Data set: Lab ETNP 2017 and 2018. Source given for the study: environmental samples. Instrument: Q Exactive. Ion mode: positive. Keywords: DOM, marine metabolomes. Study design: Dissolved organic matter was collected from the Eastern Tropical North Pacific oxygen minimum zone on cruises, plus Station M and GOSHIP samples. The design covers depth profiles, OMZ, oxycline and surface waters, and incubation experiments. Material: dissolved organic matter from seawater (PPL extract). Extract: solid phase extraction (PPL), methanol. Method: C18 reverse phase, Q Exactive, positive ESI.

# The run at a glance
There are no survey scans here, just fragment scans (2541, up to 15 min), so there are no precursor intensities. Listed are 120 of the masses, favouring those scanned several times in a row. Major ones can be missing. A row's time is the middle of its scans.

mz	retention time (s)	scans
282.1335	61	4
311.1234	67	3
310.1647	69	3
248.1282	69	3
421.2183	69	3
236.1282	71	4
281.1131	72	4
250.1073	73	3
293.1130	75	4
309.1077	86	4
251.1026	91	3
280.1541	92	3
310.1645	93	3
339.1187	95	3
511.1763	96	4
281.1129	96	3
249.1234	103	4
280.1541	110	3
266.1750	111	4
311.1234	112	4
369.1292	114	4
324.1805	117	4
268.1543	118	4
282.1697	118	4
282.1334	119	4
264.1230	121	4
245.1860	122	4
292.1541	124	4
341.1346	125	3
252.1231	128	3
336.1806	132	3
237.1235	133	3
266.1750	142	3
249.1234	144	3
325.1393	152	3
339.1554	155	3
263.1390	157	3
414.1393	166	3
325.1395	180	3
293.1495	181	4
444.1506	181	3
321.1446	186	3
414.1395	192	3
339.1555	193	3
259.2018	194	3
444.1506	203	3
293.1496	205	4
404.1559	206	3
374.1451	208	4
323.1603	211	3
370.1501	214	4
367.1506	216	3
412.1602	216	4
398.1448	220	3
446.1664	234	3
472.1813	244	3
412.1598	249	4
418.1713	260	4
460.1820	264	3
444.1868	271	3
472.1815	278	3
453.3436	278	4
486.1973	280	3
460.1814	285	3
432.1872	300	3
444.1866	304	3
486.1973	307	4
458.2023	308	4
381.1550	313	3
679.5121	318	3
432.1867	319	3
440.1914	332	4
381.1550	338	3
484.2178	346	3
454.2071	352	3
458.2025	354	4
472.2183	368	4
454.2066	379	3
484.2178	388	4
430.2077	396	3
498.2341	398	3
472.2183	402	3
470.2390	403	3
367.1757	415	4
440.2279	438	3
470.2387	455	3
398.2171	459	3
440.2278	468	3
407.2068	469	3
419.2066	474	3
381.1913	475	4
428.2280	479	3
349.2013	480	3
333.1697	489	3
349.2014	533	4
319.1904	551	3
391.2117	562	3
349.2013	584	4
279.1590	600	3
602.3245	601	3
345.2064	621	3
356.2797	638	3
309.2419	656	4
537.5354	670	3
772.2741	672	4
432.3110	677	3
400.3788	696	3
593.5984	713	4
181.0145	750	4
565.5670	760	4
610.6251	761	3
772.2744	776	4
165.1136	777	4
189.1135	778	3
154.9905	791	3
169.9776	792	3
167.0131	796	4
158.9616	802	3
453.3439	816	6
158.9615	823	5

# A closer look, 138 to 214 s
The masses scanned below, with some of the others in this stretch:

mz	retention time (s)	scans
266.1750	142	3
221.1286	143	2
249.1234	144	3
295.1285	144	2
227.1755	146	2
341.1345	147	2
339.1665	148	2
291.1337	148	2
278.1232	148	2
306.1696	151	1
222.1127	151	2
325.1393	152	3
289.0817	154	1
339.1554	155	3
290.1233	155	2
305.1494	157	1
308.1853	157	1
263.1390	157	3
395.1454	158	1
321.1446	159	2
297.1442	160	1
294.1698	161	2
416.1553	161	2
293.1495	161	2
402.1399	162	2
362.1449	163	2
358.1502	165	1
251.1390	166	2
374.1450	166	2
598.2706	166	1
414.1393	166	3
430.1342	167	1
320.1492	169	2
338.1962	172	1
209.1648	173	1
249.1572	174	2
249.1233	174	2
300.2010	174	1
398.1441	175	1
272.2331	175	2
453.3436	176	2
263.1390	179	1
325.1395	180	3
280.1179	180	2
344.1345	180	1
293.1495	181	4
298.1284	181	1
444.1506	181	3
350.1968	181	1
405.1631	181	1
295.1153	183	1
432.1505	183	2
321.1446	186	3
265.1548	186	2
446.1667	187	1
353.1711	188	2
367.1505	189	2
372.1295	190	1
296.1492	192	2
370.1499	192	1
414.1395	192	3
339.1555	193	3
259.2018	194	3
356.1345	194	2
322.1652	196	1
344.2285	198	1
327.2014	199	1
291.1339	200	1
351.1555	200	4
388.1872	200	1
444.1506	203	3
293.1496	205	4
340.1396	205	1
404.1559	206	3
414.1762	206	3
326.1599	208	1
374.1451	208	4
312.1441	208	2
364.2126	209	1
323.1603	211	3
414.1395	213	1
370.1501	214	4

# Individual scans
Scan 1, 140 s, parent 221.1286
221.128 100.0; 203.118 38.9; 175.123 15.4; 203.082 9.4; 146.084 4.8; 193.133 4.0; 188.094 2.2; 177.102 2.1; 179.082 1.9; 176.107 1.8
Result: The ion is C12H17N2O2+.
Peak assignments: m/z 146.084 C9H10N2+•; m/z 175.123 C11H15N2+; m/z 176.107 C11H14NO+; m/z 177.102 C10H13N2O+; m/z 179.082 C9H11N2O2+; m/z 193.133 C11H17N2O+; m/z 203.118 C12H15N2O+; m/z 221.128 precursor

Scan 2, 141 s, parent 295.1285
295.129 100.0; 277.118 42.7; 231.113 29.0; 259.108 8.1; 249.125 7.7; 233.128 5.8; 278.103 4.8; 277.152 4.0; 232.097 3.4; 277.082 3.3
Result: The ion is C14H19N2O5+.
Peak assignments: m/z 231.113 C13H15N2O2+; m/z 232.097 C13H14NO3+; m/z 233.128 C13H17N2O2+; m/z 259.108 C14H15N2O3+; m/z 277.118 C14H17N2O4+; m/z 278.103 C14H16NO5+; m/z 295.129 precursor

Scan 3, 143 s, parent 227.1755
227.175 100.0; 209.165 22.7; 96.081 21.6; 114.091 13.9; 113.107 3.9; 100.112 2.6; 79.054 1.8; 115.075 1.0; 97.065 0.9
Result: The ion is C12H23N2O2+.
Peak assignments: m/z 79.054 C6H7+; m/z 96.081 C6H10N+; m/z 97.065 C6H9O+; m/z 100.112 C6H14N+; m/z 113.107 C6H13N2+; m/z 114.091 C6H12NO+; m/z 115.075 C6H11O2+; m/z 209.165 C12H21N2O+; m/z 227.175 precursor

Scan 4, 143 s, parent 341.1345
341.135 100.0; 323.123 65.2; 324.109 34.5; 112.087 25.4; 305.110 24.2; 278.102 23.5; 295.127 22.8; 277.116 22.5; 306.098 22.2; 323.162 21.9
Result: The ion is C15H21N2O7+.
Peak assignments: m/z 278.102 C14H16NO5+; m/z 323.123 C15H19N2O6+; m/z 324.109 C15H18NO7+; m/z 341.135 precursor

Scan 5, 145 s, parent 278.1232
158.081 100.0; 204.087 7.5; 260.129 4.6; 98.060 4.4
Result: Likely formula C11H19NO7 ([M+H]+, ion C11H20NO7+).
Peak assignments: m/z 98.060 C5H8NO+; m/z 158.081 C7H12NO3+; m/z 204.087 C8H14NO5+

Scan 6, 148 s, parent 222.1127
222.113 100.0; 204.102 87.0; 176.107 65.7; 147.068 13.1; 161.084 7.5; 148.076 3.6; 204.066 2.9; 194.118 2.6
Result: Likely formula C12H15NO3 ([M+H]+, ion C12H16NO3+).
Peak assignments: m/z 147.068 C9H9NO+•; m/z 148.076 C9H10NO+; m/z 176.107 C11H14NO+; m/z 204.102 C12H14NO2+; m/z 222.113 precursor

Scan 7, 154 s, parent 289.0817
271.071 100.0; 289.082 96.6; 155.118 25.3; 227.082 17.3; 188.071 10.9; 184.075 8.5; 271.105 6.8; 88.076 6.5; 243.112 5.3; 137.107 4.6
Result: Tentative composition C14H13N2O5+. Possibly formed in the source.
Peak assignments: m/z 184.075 C12H10NO+; m/z 188.071 C11H10NO2+; m/z 227.082 C13H11N2O2+; m/z 271.071 C14H11N2O4+; m/z 289.082 precursor

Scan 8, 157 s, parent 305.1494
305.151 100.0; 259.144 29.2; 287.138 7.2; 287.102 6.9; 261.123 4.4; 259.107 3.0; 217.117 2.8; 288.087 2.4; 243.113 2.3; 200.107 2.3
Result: The ion is C16H21N2O4+.
Peak assignments: m/z 200.107 C13H14NO+; m/z 243.113 C14H15N2O2+; m/z 259.107 C14H15N2O3+; m/z 259.144 C15H19N2O2+; m/z 261.123 C14H17N2O3+; m/z 287.138 C16H19N2O3+; m/z 305.151 precursor

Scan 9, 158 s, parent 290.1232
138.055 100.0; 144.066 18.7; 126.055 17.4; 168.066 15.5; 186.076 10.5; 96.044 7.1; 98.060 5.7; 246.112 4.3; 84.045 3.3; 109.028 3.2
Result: The ion is C12H20NO7+. Class: Organooxygen compounds.
Peak assignments: m/z 96.044 C5H6NO+; m/z 98.060 C5H8NO+; m/z 126.055 C6H8NO2+; m/z 138.055 C7H8NO2+; m/z 144.066 C6H10NO3+; m/z 168.066 C8H10NO3+; m/z 186.076 C8H12NO4+

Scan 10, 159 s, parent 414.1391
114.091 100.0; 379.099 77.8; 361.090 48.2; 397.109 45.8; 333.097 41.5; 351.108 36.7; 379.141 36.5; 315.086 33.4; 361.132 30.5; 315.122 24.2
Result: The ion is C18H24NO10+.
Peak assignments: m/z 315.086 C17H15O6+; m/z 333.097 C17H17O7+; m/z 351.108 C17H19O8+

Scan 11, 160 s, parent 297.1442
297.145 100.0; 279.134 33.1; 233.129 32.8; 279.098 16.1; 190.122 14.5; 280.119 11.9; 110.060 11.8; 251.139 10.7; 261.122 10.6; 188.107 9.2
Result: The ion is C14H21N2O5+.
Peak assignments: m/z 110.060 C6H8NO+; m/z 188.107 C12H14NO+; m/z 190.122 C12H16NO+; m/z 233.129 C13H17N2O2+; m/z 251.139 C13H19N2O3+; m/z 261.122 C14H17N2O3+; m/z 279.134 C14H19N2O4+; m/z 280.119 C14H18NO5+; m/z 297.145 precursor

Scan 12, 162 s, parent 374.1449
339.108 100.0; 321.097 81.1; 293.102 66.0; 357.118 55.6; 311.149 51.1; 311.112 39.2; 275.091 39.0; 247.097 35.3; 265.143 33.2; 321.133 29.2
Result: The ion is C16H24NO9+.
Peak assignments: m/z 247.097 C14H15O4+; m/z 265.143 C15H21O4+; m/z 275.091 C15H15O5+; m/z 293.102 C15H17O6+; m/z 311.112 C15H19O7+; m/z 321.097 C16H17O7+; m/z 339.108 C16H19O8+; m/z 357.118 C16H21O9+

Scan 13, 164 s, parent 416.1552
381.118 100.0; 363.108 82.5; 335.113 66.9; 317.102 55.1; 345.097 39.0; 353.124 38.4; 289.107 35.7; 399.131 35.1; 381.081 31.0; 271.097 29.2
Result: Likely formula C18H22O10 ([M+NH4]+, ion C18H26NO10+).
Peak assignments: m/z 271.097 C16H15O4+; m/z 289.107 C16H17O5+; m/z 317.102 C17H17O6+; m/z 335.113 C17H19O7+; m/z 345.097 C18H17O7+; m/z 353.124 C17H21O8+; m/z 363.108 C18H19O8+; m/z 381.118 C18H21O9+

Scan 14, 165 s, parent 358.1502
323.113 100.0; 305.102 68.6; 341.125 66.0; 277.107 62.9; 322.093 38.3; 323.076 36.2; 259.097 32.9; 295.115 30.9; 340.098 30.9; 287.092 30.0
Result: The ion is C16H24NO8+.
Peak assignments: m/z 259.097 C15H15O4+; m/z 277.107 C15H17O5+; m/z 287.092 C16H15O5+; m/z 305.102 C16H17O6+; m/z 323.113 C16H19O7+

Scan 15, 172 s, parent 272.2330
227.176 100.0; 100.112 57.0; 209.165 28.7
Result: Losses from the precursor: C2H7N to 227.176. Candidate ion formulas, none certain: C14H30N3O2+, score 0.72. The first would be C14H29N3O2 as [M+H]+. If C14H30N3O2+: peaks explained: 227.176 C12H23N2O2+, 209.165 C12H21N2O+, 100.112 C6H14N+.

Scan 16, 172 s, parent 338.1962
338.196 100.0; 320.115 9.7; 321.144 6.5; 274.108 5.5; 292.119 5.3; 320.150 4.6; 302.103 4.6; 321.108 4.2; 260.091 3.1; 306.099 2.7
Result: Tentative composition C18H28NO5+. Another ion of the same compound would help confirm this.

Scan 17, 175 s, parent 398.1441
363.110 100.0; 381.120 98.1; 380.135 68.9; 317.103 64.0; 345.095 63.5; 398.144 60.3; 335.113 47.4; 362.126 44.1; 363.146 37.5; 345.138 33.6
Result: The ion is C18H24NO9+.

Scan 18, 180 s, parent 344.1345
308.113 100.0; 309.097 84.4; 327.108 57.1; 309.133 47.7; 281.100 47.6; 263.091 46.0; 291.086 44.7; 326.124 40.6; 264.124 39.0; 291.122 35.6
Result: Likely formula C15H21NO8 ([M+H]+, ion C15H22NO8+).
Peak assignments: m/z 263.091 C14H15O5+; m/z 264.124 C14H18NO4+; m/z 291.086 C15H15O6+; m/z 308.113 C15H18NO6+; m/z 309.097 C15H17O7+; m/z 326.124 C15H20NO7+; m/z 327.108 C15H19O8+

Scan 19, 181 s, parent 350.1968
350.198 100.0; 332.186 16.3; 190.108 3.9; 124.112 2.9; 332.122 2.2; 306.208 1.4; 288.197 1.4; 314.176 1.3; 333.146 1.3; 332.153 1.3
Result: Tentative composition C19H28NO5+.
Peak assignments: m/z 124.112 C8H14N+; m/z 190.108 C8H16NO4+; m/z 288.197 C18H26NO2+; m/z 314.176 C19H24NO3+; m/z 332.186 C19H26NO4+; m/z 350.198 precursor

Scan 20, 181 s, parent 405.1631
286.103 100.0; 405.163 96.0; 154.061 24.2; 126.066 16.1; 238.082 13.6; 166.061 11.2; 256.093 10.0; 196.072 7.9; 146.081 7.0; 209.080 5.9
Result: Low-mass fragments fit 154.061 C6H8N3O2+, 146.081 C6H12NO3+, 126.066 C5H8N3O+. Candidate ion formulas, none certain: C15H25N4O9+, score 0.11.

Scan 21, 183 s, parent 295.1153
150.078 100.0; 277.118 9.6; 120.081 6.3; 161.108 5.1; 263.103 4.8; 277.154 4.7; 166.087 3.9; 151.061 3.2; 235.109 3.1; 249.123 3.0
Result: Tentative composition C13H20NaO6+. The call may need more than this one scan. Much of the strong signal is not assigned to this ion.

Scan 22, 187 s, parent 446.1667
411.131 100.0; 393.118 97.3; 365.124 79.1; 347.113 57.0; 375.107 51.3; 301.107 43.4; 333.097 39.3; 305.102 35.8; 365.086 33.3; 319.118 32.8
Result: Tentative composition C19H28NO11+.
Peak assignments: m/z 301.107 C17H17O5+; m/z 305.102 C16H17O6+; m/z 319.118 C17H19O6+; m/z 333.097 C17H17O7+; m/z 347.113 C18H19O7+; m/z 365.086 C17H17O9+; m/z 365.124 C18H21O8+; m/z 375.107 C19H19O8+; m/z 393.118 C19H21O9+

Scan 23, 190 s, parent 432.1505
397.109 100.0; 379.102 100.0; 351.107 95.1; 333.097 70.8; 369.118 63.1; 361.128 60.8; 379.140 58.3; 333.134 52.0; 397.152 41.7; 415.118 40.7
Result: The ion is C18H26NO11+.
Peak assignments: m/z 333.097 C17H17O7+; m/z 351.107 C17H19O8+; m/z 369.118 C17H21O9+; m/z 379.102 C18H19O9+

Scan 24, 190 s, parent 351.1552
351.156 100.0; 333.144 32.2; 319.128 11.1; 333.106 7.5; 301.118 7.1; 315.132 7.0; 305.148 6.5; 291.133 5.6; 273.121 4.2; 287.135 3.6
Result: Tentative composition C17H23N2O6+.
Peak assignments: m/z 273.121 C12H19NO6+•; m/z 287.135 C13H21NO6+•; m/z 291.133 C15H19N2O4+; m/z 301.118 C16H17N2O4+; m/z 333.144 C17H21N2O5+; m/z 351.156 precursor

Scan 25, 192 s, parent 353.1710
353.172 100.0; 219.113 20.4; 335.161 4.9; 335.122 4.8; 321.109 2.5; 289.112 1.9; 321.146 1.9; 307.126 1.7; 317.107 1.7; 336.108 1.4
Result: Tentative composition C17H25N2O6+. A better scan would help confirm this.
Peak assignments: m/z 219.113 C12H15N2O2+; m/z 321.146 C16H21N2O5+; m/z 335.161 C17H23N2O5+; m/z 353.172 precursor
Ranked candidates for C17H24N2O6 [M+H]+: 16% CCn1c(=O)c(=O)n(CC(O)C(O)C(O)CO)c2cc(C)c(C)cc21; 5% COC(=O)CCN(CCOC(C)=O)c1cc(NC(C)=O)ccc1OC; 79% none of these

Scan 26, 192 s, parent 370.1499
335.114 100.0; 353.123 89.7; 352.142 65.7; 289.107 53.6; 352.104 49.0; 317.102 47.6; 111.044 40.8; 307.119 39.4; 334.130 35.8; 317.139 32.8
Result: Losses from the precursor: NH3 to 353.123. Low-mass fragments fit 111.044 C6H7O2+.

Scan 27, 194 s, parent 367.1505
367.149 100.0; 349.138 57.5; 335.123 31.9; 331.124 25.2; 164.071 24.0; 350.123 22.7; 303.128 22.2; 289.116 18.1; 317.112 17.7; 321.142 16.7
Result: The ion is C17H23N2O7+.
Peak assignments: m/z 164.071 C9H10NO2+; m/z 289.116 C12H19NO7+•; m/z 317.112 C16H17N2O5+; m/z 335.123 C16H19N2O6+; m/z 350.123 C17H20NO7+; m/z 367.149 precursor

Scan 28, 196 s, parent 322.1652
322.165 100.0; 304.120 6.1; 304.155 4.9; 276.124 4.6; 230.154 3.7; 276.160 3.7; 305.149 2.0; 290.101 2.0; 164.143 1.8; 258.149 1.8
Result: Likely formula C17H23NO5 ([M+H]+, ion C17H24NO5+).
Peak assignments: m/z 164.143 C11H18N+; m/z 230.154 C15H20NO+; m/z 258.149 C16H20NO2+; m/z 276.124 C15H18NO4+; m/z 276.160 C16H22NO3+; m/z 304.155 C17H22NO4+; m/z 322.165 precursor

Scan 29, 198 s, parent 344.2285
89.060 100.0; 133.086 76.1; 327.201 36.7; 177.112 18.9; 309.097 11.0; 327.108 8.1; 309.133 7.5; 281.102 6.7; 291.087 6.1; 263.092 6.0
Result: [M+NH4]+ of C14H30O8, probably heptaethylene glycol, OCCOCCOCCOCCOCCOCCOCCO. Class: Organooxygen compounds. A better scan would help confirm this.
Peak assignments: m/z 89.060 C4H9O2+ (piece *CCOCCO); m/z 133.086 C6H13O3+ (piece *CCOCCOCCO); m/z 177.112 C8H17O4+ (piece *CCOCCOCCOCCO); m/z 327.201 C14H31O8+
Ranked candidates for C14H30O8 [M+NH4]+: 88% heptaethylene glycol, OCCOCCOCCOCCOCCOCCOCCO; 12% none of these

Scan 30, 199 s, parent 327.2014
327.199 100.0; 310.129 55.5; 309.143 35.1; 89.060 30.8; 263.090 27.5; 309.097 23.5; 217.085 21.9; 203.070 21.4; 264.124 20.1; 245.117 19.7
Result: Appears at about the same time as scan 29, and the two masses fit one molecule, C14H30O8, as [M+NH4]+ there and [M+H]+ here. Going by this scan only: Low-mass fragments fit 89.060 C4H9O2+. Commonly read as 89.060 (polyethylene glycol unit), though other structures fit.

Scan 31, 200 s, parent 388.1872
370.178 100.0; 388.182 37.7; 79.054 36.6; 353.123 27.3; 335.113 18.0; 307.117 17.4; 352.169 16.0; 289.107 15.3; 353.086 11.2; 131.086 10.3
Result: Reads as metal adduct ion.

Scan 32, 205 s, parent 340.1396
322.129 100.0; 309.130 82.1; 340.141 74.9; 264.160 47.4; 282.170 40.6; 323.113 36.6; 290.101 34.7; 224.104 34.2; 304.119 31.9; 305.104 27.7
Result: Likely formula C16H21NO7 ([M+H]+, ion C16H22NO7+).
Peak assignments: m/z 224.104 C12H16O4+•; m/z 304.119 C16H18NO5+; m/z 322.129 C16H20NO6+; m/z 323.113 C16H19O7+; m/z 340.141 precursor

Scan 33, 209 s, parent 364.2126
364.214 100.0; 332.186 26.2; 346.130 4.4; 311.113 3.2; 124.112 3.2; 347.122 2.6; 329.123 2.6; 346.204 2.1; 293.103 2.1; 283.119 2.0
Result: Losses from the precursor: CH4O to 332.186. Candidate ion formulas, none certain: C20H30NO5+, score 0.71. The first would be C20H29NO5 as [M+H]+. If C20H30NO5+: peaks explained: 332.186 C19H26NO4+, 124.112 C8H14N+.

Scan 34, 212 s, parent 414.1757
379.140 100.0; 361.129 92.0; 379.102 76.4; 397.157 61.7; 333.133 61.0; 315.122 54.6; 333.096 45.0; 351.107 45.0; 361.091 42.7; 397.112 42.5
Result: Likely formula C19H24O9 ([M+NH4]+, ion C19H28NO9+).
Peak assignments: m/z 315.122 C18H19O5+; m/z 333.096 C17H17O7+; m/z 333.133 C18H21O6+; m/z 351.107 C17H19O8+; m/z 361.129 C19H21O7+

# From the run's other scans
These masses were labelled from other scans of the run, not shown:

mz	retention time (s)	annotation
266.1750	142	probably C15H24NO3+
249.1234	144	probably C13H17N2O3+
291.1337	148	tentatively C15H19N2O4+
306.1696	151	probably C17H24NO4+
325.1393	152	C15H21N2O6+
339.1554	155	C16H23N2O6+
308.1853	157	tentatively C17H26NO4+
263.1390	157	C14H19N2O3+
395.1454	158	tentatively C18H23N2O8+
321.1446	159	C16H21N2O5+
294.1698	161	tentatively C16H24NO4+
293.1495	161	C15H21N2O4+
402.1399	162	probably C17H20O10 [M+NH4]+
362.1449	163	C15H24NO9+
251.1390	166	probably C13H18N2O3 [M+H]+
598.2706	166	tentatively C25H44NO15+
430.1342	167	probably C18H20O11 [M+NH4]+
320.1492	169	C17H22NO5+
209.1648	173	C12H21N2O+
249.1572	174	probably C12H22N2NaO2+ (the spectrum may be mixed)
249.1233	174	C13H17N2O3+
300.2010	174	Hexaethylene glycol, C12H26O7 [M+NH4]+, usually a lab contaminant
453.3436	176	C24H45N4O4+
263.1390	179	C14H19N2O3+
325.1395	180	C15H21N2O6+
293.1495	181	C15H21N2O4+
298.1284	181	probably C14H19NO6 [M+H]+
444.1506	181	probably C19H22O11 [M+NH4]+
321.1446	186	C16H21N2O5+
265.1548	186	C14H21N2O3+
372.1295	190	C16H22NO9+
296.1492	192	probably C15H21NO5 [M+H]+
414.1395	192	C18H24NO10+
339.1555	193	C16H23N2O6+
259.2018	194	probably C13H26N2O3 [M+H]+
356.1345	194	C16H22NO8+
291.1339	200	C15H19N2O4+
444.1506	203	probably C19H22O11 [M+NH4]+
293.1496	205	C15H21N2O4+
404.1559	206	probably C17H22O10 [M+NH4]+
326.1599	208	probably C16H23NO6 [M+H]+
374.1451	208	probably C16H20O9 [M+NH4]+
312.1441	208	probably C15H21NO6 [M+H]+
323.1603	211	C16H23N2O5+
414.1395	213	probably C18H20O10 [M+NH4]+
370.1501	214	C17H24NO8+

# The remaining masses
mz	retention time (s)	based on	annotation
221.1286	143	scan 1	C12H17N2O2+
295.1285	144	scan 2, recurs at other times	C14H19N2O5+ (perhaps background, or a peak's tail)
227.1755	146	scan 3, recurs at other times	C12H23N2O2+ (perhaps background, or a peak's tail)
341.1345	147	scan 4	C15H21N2O7+
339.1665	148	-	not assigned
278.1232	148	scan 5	probably C11H19NO7 [M+H]+
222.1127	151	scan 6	probably C12H15NO3 [M+H]+
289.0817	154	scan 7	tentatively C14H13N2O5+
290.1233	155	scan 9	C12H20NO7+
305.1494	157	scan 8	C16H21N2O4+
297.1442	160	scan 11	C14H21N2O5+
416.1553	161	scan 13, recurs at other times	probably C18H22O10 [M+NH4]+ (perhaps background, or a peak's tail)
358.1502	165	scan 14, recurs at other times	C16H24NO8+ (perhaps background, or a peak's tail)
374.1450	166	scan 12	C16H24NO9+
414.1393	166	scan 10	C18H24NO10+
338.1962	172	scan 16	tentatively C18H28NO5+
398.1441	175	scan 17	probably C18H24NO9+
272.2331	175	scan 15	not assigned
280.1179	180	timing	probably [M+H-H2O]+ of the molecule that gives 298.1284 (C14H19NO6)
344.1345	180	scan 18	probably C15H21NO8 [M+H]+
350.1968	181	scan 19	tentatively C19H28NO5+
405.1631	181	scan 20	not assigned
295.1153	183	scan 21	tentatively C13H20NaO6+ (the spectrum may be mixed)
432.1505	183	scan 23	C18H26NO11+
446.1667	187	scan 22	tentatively C19H28NO11+
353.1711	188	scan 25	tentatively C17H25N2O6+
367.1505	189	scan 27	C17H23N2O7+
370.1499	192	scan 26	not assigned
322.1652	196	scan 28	probably C17H23NO5 [M+H]+
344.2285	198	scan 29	likely heptaethylene glycol, C14H30O8 [M+NH4]+, usually a lab contaminant
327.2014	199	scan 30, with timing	probably [M+H]+ of the molecule that gives 344.2285 (likely heptaethylene glycol), usually a lab contaminant
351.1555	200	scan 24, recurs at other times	tentatively C17H23N2O6+ (perhaps background, or a peak's tail)
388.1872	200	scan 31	probably a metal adduct ion
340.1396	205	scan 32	probably C16H21NO7 [M+H]+
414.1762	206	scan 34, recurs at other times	probably C19H24O9 [M+NH4]+ (perhaps background, or a peak's tail)
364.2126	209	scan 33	not assigned

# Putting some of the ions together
- At 181 s, 2 masses probably come from one molecule, C14H19NO6: 298.1284 [M+H]+ and 280.1179 [M+H-H2O]+.
- At 198 s, 2 masses probably come from one molecule, likely heptaethylene glycol (C14H30O8), usually a lab contaminant: 344.2285 [M+NH4]+ and 327.2014 [M+H]+.